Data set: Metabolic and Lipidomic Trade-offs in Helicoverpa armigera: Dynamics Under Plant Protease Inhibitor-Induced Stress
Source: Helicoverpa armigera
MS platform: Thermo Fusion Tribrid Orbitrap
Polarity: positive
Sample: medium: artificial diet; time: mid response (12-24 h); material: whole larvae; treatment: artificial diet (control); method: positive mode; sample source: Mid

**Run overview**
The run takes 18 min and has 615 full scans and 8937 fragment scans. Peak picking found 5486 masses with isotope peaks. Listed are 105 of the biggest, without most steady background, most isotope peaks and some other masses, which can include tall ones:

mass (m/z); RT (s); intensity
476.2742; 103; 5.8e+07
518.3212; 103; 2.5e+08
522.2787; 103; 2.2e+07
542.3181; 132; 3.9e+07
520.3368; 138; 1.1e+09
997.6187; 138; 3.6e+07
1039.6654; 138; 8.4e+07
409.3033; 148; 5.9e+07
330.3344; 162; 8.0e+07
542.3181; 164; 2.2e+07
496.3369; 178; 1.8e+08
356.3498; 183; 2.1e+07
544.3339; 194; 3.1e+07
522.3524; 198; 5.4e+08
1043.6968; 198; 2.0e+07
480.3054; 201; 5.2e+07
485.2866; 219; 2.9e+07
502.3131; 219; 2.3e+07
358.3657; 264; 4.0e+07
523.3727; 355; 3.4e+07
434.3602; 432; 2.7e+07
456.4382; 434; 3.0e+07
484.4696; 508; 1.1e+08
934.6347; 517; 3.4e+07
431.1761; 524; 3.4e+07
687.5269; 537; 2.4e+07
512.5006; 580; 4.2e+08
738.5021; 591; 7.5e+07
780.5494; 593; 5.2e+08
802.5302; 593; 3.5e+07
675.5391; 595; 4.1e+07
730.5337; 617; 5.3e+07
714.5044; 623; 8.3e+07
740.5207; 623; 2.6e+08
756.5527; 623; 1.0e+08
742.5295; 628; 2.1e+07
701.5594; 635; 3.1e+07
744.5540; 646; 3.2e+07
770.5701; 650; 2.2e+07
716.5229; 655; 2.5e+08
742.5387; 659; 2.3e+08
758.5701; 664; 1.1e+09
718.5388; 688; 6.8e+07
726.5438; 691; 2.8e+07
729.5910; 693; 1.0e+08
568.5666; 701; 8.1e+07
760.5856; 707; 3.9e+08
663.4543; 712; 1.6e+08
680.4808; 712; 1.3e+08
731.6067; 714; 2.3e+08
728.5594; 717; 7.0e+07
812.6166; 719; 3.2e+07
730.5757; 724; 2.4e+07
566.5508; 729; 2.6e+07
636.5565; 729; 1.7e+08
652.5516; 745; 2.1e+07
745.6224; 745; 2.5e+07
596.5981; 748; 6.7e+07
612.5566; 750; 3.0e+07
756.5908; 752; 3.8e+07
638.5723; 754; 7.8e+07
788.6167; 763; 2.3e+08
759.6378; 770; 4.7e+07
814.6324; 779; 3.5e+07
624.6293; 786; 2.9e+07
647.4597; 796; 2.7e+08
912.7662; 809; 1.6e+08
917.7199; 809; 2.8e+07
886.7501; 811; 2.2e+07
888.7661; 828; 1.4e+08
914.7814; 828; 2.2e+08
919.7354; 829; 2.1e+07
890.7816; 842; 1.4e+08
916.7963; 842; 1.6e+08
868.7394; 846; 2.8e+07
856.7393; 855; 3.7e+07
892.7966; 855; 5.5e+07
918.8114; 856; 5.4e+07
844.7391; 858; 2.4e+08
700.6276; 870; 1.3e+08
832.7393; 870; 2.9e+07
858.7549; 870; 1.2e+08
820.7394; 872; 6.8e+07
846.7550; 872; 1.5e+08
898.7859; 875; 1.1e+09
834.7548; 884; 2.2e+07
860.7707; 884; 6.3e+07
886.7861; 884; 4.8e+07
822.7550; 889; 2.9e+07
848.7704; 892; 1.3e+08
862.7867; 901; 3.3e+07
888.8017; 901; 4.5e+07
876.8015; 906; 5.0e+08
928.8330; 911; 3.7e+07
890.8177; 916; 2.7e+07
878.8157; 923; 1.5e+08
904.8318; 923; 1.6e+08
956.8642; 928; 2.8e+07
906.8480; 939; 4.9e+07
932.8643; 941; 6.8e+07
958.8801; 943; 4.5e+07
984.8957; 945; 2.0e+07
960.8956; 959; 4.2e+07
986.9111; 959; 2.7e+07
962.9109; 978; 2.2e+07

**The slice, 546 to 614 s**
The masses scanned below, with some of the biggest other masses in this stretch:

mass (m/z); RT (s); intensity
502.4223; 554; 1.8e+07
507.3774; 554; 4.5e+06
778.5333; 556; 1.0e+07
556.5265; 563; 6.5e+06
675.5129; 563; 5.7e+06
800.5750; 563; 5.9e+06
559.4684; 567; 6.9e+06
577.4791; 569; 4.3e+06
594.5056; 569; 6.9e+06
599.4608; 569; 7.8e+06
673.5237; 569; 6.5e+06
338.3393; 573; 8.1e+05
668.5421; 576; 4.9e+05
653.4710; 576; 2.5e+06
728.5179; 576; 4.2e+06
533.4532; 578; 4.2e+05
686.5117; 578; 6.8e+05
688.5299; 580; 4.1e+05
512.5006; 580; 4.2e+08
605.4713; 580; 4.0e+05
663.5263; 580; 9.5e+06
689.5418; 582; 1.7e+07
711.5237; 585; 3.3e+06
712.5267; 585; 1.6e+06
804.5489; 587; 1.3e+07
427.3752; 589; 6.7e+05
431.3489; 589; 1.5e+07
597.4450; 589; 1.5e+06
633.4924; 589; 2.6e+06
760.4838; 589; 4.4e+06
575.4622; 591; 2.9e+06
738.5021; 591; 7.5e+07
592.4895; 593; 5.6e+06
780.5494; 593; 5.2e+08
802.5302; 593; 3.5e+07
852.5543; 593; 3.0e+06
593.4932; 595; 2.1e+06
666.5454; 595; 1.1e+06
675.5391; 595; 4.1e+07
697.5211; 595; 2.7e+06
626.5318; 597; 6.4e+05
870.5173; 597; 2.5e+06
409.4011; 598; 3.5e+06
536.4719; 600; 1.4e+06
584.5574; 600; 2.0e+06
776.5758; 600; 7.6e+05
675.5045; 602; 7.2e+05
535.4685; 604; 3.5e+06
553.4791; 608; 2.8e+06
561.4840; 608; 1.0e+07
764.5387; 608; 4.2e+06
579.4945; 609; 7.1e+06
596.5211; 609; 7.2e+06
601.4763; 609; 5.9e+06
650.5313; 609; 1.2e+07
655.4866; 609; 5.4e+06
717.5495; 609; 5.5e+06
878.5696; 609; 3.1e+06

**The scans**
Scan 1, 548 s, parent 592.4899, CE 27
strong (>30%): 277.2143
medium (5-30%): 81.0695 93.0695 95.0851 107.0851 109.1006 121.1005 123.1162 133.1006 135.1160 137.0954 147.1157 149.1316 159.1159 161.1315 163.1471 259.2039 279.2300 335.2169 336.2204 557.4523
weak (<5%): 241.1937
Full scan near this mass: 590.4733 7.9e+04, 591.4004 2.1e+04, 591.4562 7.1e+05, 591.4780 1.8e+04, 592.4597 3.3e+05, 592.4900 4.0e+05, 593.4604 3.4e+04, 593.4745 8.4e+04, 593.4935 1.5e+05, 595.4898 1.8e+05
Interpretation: Ion C36H66NO5+, likely [M+NH4]+ of C36H62O5; structure open. Estimated probability 0.82.
Peak assignments:
- 81.0695 = C6H9+
- 93.0695 = C7H9+
- 95.0851 = C7H11+
- 107.0851 = C8H11+
- 109.1006 = C8H13+
- 121.1005 = C9H13+
- 123.1162 = C9H15+
- 133.1006 = C10H13+
- 135.1160 = C10H15+
- 137.0954 = C9H13O+
- 147.1157 = C11H15+
- 149.1316 = C11H17+
- 159.1159 = C12H15+
- 161.1315 = C12H17+
- 163.1471 = C12H19+
- 241.1937 = C18H25+
- 259.2039 = C18H27O+
- 277.2143 = C18H29O2+
- 279.2300 = C18H31O2+
- 557.4523 = C36H61O4+ loss of H2O + NH3

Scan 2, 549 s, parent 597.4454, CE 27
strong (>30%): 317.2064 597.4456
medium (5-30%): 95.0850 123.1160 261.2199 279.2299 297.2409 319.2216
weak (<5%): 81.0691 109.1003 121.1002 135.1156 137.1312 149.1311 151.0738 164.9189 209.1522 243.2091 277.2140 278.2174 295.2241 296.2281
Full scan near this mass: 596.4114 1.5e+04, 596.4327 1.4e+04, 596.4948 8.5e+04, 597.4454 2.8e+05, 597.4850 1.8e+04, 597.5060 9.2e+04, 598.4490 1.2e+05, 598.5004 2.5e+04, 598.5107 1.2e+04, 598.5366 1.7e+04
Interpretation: Appears at about the same time as scan 1, and the two masses fit one molecule, C36H62O5, as [M+NH4]+ there and [M+Na]+ here. The ion is then C36H62NaO5+.
Peak assignments:
- 81.0691 = C6H9+
- 95.0850 = C7H11+
- 109.1003 = C8H13+
- 121.1002 = C9H13+
- 123.1160 = C9H15+
- 137.1312 = C10H17+
- 151.0738 = C9H11O2+
- 243.2091 = C18H27+
- 261.2199 = C18H29O+
- 297.2409 = C18H33O3+
- 317.2064 = C18H30NaO3+
- 319.2216 = C18H32NaO3+
- 597.4456 = C36H62NaO5+ (precursor)

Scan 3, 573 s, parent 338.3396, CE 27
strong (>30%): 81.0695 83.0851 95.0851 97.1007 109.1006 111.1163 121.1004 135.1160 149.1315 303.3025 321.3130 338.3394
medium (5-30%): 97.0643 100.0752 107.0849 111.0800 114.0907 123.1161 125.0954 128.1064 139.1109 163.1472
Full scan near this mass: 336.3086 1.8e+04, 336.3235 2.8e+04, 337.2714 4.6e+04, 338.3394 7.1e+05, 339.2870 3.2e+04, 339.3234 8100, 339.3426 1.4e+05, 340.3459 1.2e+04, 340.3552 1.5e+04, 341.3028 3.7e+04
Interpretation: Ion C22H44NO+, likely [M+H]+ of C22H43NO; structure open. Estimated probability 0.98.
Peak assignments:
- 81.0695 = C6H9+
- 83.0851 = C6H11+
- 95.0851 = C7H11+
- 97.0643 = C6H9O+
- 97.1007 = C7H13+
- 100.0752 = C5H10NO+
- 107.0849 = C8H11+
- 109.1006 = C8H13+
- 111.0800 = C7H11O+
- 111.1163 = C8H15+
- 114.0907 = C6H12NO+
- 121.1004 = C9H13+
- 123.1161 = C9H15+
- 125.0954 = C8H13O+
- 128.1064 = C7H14NO+
- 135.1160 = C10H15+
- 139.1109 = C9H15O+
- 149.1315 = C11H17+
- 163.1472 = C12H19+
- 303.3025 = C22H39+ loss of H2O + NH3
- 321.3130 = C22H41O+ loss of NH3
- 338.3394 = C22H44NO+ (precursor)

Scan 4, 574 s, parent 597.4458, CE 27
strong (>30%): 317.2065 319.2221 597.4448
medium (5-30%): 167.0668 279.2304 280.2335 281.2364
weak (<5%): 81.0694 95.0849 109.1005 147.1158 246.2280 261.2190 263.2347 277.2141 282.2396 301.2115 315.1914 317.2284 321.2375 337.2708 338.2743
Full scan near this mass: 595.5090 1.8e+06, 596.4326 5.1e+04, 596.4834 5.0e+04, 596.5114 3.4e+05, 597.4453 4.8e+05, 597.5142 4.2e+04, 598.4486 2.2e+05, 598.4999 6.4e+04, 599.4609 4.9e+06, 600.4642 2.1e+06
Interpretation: This mass peaks at the same time as that of scan 1, and the two masses fit one molecule, C36H62O5, as [M+NH4]+ there and [M+Na]+ here. So this ion is probably C36H62NaO5+.
Peak assignments:
- 167.0668 = C7H12NaO3+
- 279.2304 = C18H31O2+
- 317.2065 = C18H30NaO3+
- 319.2221 = C18H32NaO3+
- 597.4448 = C36H62NaO5+ (precursor)

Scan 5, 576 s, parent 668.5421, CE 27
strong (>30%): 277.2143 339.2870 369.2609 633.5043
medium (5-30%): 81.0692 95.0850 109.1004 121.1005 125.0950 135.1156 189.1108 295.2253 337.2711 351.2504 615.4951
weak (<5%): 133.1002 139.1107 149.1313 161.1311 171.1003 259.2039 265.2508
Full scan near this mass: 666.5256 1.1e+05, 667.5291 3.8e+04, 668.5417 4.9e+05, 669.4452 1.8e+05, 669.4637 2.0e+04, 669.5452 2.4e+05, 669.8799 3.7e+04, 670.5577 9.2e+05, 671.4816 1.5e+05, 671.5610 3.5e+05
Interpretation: Best ion formula, uncertain: C39H74NO7+.
Peak assignments:
- 81.0692 = C6H9+
- 95.0850 = C7H11+
- 109.1004 = C8H13+
- 121.1005 = C9H13+
- 125.0950 = C8H13O+
- 133.1002 = C10H13+
- 135.1156 = C10H15+
- 139.1107 = C9H15O+
- 149.1313 = C11H17+
- 189.1108 = C9H17O4+
- 259.2039 = C18H27O+
- 277.2143 = C18H29O2+
- 295.2253 = C18H31O3+
- 337.2711 = C21H37O3+
- 339.2870 = C21H39O3+
- 351.2504 = C21H35O4+
- 369.2609 = C21H37O5+
- 615.4951 = C39H67O5+ loss of 2 H2O + NH3
- 633.5043 = C39H69O6+ loss of H2O + NH3

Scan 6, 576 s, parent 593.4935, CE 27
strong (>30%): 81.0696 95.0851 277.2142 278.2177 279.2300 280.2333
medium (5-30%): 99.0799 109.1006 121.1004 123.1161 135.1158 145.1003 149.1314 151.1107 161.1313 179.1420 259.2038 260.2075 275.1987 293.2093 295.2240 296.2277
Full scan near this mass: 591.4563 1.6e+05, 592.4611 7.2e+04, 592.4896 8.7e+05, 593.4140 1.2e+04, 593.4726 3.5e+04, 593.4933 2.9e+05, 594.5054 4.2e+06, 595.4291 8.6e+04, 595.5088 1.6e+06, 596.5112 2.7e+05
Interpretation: Best ion formula, uncertain: C36H66NO5+. What was isolated is the M+1 isotope of that ion. Estimated probability 0.60.

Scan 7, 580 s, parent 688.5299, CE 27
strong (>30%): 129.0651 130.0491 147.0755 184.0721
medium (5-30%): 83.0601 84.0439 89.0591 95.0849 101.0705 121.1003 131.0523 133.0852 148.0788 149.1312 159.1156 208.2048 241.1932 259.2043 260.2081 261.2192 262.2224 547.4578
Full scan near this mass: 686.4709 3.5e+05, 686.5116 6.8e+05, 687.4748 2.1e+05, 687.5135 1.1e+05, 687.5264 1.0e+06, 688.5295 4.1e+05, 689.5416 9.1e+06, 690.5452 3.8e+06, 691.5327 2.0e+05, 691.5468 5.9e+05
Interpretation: Small ions: 159.1156 C12H15+, 149.1312 C11H17+, 130.0491 C5H8NO3+, 121.1003 C9H13+, 101.0705 C4H9N2O+, 95.0849 C7H11+, 89.0591 C4H9O2+, 84.0439 C4H6NO+, 83.0601 C4H7N2+. Often a marker: 84.0439 (glutamate or glutamine fragment); isomers are possible.

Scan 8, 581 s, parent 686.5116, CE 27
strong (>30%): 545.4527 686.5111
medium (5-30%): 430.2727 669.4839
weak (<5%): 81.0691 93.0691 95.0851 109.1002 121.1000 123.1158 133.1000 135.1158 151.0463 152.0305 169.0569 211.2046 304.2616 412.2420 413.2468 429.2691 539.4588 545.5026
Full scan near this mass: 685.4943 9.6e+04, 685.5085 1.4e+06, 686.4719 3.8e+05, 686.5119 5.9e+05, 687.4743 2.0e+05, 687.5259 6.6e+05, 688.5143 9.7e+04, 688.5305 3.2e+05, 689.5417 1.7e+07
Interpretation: Ion C39H70N2NaO6+, likely [M+Na]+ of C39H70N2O6; structure open. What was isolated is the M+1 isotope of that ion. Estimated probability 0.73.

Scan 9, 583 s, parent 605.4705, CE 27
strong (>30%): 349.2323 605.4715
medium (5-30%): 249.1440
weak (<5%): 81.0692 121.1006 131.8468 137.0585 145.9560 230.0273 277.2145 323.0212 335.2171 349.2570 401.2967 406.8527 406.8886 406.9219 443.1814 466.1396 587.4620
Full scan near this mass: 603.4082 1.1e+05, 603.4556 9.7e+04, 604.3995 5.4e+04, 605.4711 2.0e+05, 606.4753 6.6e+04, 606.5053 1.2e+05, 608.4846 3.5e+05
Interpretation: Tentative formulas, best first: C32H65N2O8+ 0.15.

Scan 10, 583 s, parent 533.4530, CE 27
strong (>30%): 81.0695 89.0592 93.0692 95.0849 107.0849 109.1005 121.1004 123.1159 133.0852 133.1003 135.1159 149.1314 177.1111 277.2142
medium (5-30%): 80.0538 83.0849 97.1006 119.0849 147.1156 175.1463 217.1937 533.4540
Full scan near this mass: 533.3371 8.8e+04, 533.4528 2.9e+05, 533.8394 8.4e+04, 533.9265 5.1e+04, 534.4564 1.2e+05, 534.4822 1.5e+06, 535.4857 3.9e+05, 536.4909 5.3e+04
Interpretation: Small ions: 149.1314 C11H17+, 147.1156 C11H15+, 135.1159 C10H15+, 133.1003 C10H13+, 123.1159 C9H15+, 121.1004 C9H13+, 119.0849 C9H11+, 109.1005 C8H13+, 107.0849 C8H11+, 97.1006 C7H13+, 95.0849 C7H11+, 93.0692 C7H9+, 89.0592 C4H9O2+, 83.0849 C6H11+, 81.0695 C6H9+. Often a marker: 89.0592 (polyethylene glycol unit); isomers are possible.

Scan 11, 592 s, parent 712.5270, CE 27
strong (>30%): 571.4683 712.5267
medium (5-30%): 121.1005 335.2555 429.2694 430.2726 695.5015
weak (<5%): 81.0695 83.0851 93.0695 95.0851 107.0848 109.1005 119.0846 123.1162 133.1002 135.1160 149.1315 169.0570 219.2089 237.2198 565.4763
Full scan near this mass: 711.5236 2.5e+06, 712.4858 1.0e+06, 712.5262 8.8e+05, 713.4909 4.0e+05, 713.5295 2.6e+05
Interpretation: Best ion formula, uncertain: C41H72N2NaO6+. What was isolated is the M+1 isotope of that ion. Estimated probability 0.51. The spectrum may be mixed.

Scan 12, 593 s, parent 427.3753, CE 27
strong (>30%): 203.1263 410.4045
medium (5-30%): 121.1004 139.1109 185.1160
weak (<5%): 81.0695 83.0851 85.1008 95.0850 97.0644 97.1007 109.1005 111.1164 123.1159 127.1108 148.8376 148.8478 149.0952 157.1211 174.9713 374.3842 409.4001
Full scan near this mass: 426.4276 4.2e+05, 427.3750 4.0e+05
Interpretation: Ion C26H51O4+, likely [M+H]+ of C26H50O4; structure open. This scan alone may not settle the call. Estimated probability 0.79.
Chance of each structure for C26H50O4 [M+H]+:
- bis (2ethylhexyl) sebacate, CCCCC(CC)COC(=O)CCCCCCCCC(=O)OCC(CC)CCCC, p=0.16
- Dioctyl sebacate, CCCCCCCCOC(=O)CCCCCCCCC(=O)OCCCCCCCC, p=0.06
- 10-O-(2-ethylhexyl) 1-O-octyl decanedioate, CCCCCCCCOC(=O)CCCCCCCCC(=O)OCC(CC)CCCC, p=0.04
- bis(6-methylheptyl) decanedioate, CC(C)CCCCCOC(=O)CCCCCCCCC(=O)OCCCCCC(C)C, p=0.03
- other, p=0.71
Peak assignments:
- 121.1004 = C9H13+
- 139.1109 = C9H15O+
- 185.1160 = C10H17O3+
- 203.1263 = C10H19O4+

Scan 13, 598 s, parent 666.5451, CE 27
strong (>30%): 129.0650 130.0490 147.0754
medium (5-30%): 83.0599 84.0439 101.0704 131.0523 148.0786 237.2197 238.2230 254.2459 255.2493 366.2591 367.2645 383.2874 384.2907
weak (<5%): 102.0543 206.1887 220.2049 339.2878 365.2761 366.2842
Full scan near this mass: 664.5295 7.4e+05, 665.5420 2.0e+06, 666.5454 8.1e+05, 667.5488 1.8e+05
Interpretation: Ion C39H73N2O6+, likely [M+H]+ of C39H72N2O6; structure open. What was isolated is the M+1 isotope of that ion. Estimated probability 0.70.

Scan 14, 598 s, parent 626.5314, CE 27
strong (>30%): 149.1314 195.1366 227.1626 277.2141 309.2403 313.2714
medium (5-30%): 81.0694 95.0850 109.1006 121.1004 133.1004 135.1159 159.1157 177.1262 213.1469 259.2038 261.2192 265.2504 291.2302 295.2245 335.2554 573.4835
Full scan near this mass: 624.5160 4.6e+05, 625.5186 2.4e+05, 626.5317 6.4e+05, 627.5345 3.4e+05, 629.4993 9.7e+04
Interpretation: Best ion formula, uncertain: C37H72NO6+.
Peak assignments:
- 81.0694 = C6H9+
- 95.0850 = C7H11+
- 109.1006 = C8H13+
- 121.1004 = C9H13+
- 133.1004 = C10H13+
- 135.1159 = C10H15+
- 149.1314 = C11H17+
- 159.1157 = C12H15+
- 177.1262 = C12H17O+
- 195.1366 = C12H19O2+
- 213.1469 = C12H21O3+
- 227.1626 = C13H23O3+
- 259.2038 = C18H27O+
- 261.2192 = C18H29O+
- 265.2504 = C18H33O+
- 277.2141 = C18H29O2+
- 291.2302 = C19H31O2+
- 295.2245 = C18H31O3+
- 309.2403 = C19H33O3+
- 313.2714 = C19H37O3+
- 335.2554 = C21H35O3+
- 573.4835 = C37H65O4+ loss of 2 H2O + NH3

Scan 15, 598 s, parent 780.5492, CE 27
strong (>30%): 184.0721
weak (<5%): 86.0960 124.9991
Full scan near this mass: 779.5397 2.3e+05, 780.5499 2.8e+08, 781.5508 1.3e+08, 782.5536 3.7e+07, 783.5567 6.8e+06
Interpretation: Probably PC 36:5, C44H78NO8P, as [M+H]+. Another ion of the same compound would help confirm this. Estimated probability 0.83.
Peak assignments:
- 184.0721 = C5H15NO4P+

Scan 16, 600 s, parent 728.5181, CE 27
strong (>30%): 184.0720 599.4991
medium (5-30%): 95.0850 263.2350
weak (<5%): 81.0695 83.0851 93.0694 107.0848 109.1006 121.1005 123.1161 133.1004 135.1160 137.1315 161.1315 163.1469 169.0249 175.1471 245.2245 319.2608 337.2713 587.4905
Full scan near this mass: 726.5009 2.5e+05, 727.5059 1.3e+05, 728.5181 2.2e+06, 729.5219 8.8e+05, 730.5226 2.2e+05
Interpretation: Probably PC 32:3, C40H74NO8P, as [M+H]+. This scan alone may not settle the call. Estimated probability 0.89.
Peak assignments:
- 81.0695 = C6H9+
- 95.0850 = C7H11+
- 184.0720 = C5H15NO4P+
- 263.2350 = C18H31O+
- 599.4991 = C39H67O4+

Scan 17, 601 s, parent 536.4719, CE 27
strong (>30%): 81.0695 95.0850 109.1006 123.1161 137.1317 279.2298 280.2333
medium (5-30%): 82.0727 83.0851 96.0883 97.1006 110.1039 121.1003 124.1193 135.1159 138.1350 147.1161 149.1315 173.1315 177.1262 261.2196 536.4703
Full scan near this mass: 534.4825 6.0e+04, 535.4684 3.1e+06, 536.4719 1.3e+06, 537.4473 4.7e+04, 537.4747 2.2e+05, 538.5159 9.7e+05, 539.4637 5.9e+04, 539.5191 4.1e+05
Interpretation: Best ion formula, uncertain: C34H63O4+. What was isolated is the M+1 isotope of that ion. Estimated probability 0.85.

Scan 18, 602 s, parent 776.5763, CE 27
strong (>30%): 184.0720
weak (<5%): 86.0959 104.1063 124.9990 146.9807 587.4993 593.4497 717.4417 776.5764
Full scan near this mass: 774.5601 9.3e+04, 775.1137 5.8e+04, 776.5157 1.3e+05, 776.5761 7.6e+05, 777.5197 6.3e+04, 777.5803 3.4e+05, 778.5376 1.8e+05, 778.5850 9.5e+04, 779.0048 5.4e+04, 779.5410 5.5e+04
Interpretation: Probably PC 34:1;O, C42H82NO9P, as [M+H]+. Estimated probability 0.74.
Peak assignments:
- 184.0720 = C5H15NO4P+
- 593.4497 = C32H66O7P+
- 776.5764 = C42H83NO9P+ (precursor)

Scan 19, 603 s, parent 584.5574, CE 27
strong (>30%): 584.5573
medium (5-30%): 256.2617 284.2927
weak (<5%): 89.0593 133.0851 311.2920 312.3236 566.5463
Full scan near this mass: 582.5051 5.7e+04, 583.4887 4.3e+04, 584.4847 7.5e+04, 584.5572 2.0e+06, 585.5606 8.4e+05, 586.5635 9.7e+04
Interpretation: Probably Cer 36:0;O3, C36H73NO4, as [M+H]+. Estimated probability 0.75.
Peak assignments:
- 256.2617 = C16H34NO+
- 284.2927 = C18H38NO+
- 311.2920 = C20H39O2+
- 312.3236 = C20H42NO+
- 566.5463 = C36H72NO3+ loss of H2O
- 584.5573 = C36H74NO4+ (precursor)

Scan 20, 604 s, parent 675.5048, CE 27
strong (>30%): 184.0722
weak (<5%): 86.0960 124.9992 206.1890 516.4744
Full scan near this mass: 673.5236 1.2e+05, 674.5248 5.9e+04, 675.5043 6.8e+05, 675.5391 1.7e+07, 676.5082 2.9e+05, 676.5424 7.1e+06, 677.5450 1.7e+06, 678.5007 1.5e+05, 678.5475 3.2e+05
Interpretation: Tentatively the lipid SM 31:2;O3 (C36H71N2O7P, [M+H]+). Estimated probability 0.62. The spectrum may be mixed.
Peak assignments:
- 184.0722 = C5H15NO4P+

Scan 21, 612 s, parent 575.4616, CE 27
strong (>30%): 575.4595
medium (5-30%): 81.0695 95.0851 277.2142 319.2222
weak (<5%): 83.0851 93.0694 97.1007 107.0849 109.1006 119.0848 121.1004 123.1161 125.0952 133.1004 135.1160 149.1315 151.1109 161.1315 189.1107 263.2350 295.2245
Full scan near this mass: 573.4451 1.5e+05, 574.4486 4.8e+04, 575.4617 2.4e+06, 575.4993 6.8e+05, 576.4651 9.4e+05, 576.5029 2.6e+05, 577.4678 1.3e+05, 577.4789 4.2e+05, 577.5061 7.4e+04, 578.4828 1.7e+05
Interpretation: This mass peaks at the same time as that of scan 1, and together they fit one molecule, C36H62O5, as [M+NH4]+ there and [M+H]+ here. Going by this scan only: Ion C34H64NaO5+, likely [M+Na]+ of C34H64O5; structure open. Another ion of the same compound would help confirm this. Estimated probability 0.83.
Peak assignments:
- 81.0695 = C6H9+
- 83.0851 = C6H11+
- 93.0694 = C7H9+
- 95.0851 = C7H11+
- 97.1007 = C7H13+
- 107.0849 = C8H11+
- 109.1006 = C8H13+
- 119.0848 = C9H11+
- 121.1004 = C9H13+
- 123.1161 = C9H15+
- 125.0952 = C8H13O+
- 133.1004 = C10H13+
- 135.1160 = C10H15+
- 149.1315 = C11H17+
- 151.1109 = C10H15O+
- 161.1315 = C12H17+
- 189.1107 = C9H17O4+
- 319.2222 = C18H32NaO3+
- 575.4595 = C34H64NaO5+ (precursor)

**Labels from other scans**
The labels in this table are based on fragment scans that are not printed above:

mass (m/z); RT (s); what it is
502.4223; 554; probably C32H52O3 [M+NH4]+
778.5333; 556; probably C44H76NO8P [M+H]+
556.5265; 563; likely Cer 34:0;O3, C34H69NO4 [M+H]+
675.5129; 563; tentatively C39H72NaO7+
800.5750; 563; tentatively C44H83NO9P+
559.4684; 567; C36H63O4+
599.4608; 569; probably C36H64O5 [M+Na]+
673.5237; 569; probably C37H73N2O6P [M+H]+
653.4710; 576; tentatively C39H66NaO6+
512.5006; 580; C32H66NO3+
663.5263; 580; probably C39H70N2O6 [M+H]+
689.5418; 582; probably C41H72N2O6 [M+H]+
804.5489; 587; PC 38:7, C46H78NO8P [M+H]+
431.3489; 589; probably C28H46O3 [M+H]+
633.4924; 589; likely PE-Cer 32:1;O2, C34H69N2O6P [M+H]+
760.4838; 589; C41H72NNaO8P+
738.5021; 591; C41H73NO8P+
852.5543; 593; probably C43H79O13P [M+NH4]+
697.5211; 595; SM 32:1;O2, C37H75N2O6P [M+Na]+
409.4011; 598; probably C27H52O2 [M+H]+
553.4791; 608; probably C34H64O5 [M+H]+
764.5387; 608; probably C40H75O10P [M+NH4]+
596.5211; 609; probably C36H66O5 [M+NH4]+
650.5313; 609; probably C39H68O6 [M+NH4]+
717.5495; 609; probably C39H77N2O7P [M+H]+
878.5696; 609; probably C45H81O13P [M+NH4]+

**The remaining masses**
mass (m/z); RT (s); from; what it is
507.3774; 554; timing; probably [M+Na]+ of the molecule that gives 502.4223 (C32H52O3)
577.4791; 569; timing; probably [M+H]+ of the molecule that gives 599.4608 (C36H64O5)
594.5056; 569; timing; probably [M+NH4]+ of the molecule that gives 599.4608 (C36H64O5)
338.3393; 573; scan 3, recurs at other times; probably C22H43NO [M+H]+ (perhaps background, or a peak's tail)
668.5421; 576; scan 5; tentatively C39H74NO7+
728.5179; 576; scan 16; likely PC 32:3, C40H74NO8P [M+H]+
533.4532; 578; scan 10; unlabelled
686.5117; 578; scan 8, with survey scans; probably an isotope peak of 685.5084
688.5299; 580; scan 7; unlabelled
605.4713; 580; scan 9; unlabelled
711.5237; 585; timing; probably [M+Na]+ of the molecule that gives 689.5418 (C41H72N2O6)
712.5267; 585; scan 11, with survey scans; probably an isotope peak of 711.5237
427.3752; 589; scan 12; probably C26H50O4 [M+H]+
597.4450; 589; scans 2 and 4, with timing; probably [M+Na]+ of the molecule that gives 592.4895 (C36H62O5)
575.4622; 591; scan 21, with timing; probably C34H64O5 [M+Na]+, though it may just be [M+H]+ of the molecule that gives 592.4895 (C36H62O5)
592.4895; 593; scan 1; probably C36H62O5 [M+NH4]+
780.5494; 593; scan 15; likely PC 36:5, C44H78NO8P [M+H]+
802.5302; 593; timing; probably [M+Na]+ of the molecule that gives 780.5494 (likely PC 36:5)
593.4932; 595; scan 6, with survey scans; probably an isotope peak of 592.4895
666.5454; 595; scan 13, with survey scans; probably an isotope peak of 665.5422
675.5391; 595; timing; probably [M+H]+ of the molecule that gives 697.5211 (SM 32:1;O2)
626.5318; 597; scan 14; tentatively C37H72NO6+
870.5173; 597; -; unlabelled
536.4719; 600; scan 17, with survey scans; probably an isotope peak of 535.4685
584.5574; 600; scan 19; likely Cer 36:0;O3, C36H73NO4 [M+H]+
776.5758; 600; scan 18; likely PC 34:1;O, C42H82NO9P [M+H]+
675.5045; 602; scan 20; tentatively SM 31:2;O3, C36H71N2O7P [M+H]+ (the spectrum may be mixed)
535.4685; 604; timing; probably [M+H-H2O]+ of the molecule that gives 553.4791 (C34H64O5)
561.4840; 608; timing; probably [M+H-H2O]+ of the molecule that gives 596.5211 (C36H66O5)
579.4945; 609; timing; probably [M+H]+ of the molecule that gives 596.5211 (C36H66O5)
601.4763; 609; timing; probably [M+Na]+ of the molecule that gives 596.5211 (C36H66O5)
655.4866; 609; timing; probably [M+Na]+ of the molecule that gives 650.5313 (C39H68O6)

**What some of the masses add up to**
- At 554 s, 2 masses probably come from one molecule, C32H52O3: 502.4223 [M+NH4]+ and 507.3774 [M+Na]+.
- At 569 s, 3 masses probably come from one molecule, C36H64O5: 599.4608 [M+Na]+, 577.4791 [M+H]+ and 594.5056 [M+NH4]+.
- At 582 s, 2 masses probably come from one molecule, C41H72N2O6: 689.5418 [M+H]+ and 711.5237 [M+Na]+.
- At 593 s, 2 masses probably come from one molecule, likely PC 36:5 (C44H78NO8P): 780.5494 [M+H]+ and 802.5302 [M+Na]+.
- At 593 s, 2 masses probably come from one molecule, C36H62O5: 592.4895 [M+NH4]+ and 597.4450 [M+Na]+.
- At 595 s, 2 masses probably come from one molecule, SM 32:1;O2 (C37H75N2O6P): 697.5211 [M+Na]+ and 675.5391 [M+H]+.
- At 608 s, 2 masses probably come from one molecule, C34H64O5: 553.4791 [M+H]+ and 535.4685 [M+H-H2O]+.
- At 609 s, 2 masses probably come from one molecule, C39H68O6: 650.5313 [M+NH4]+ and 655.4866 [M+Na]+.
- At 609 s, 4 masses probably come from one molecule, C36H66O5: 596.5211 [M+NH4]+, 579.4945 [M+H]+, 601.4763 [M+Na]+ and 561.4840 [M+H-H2O]+.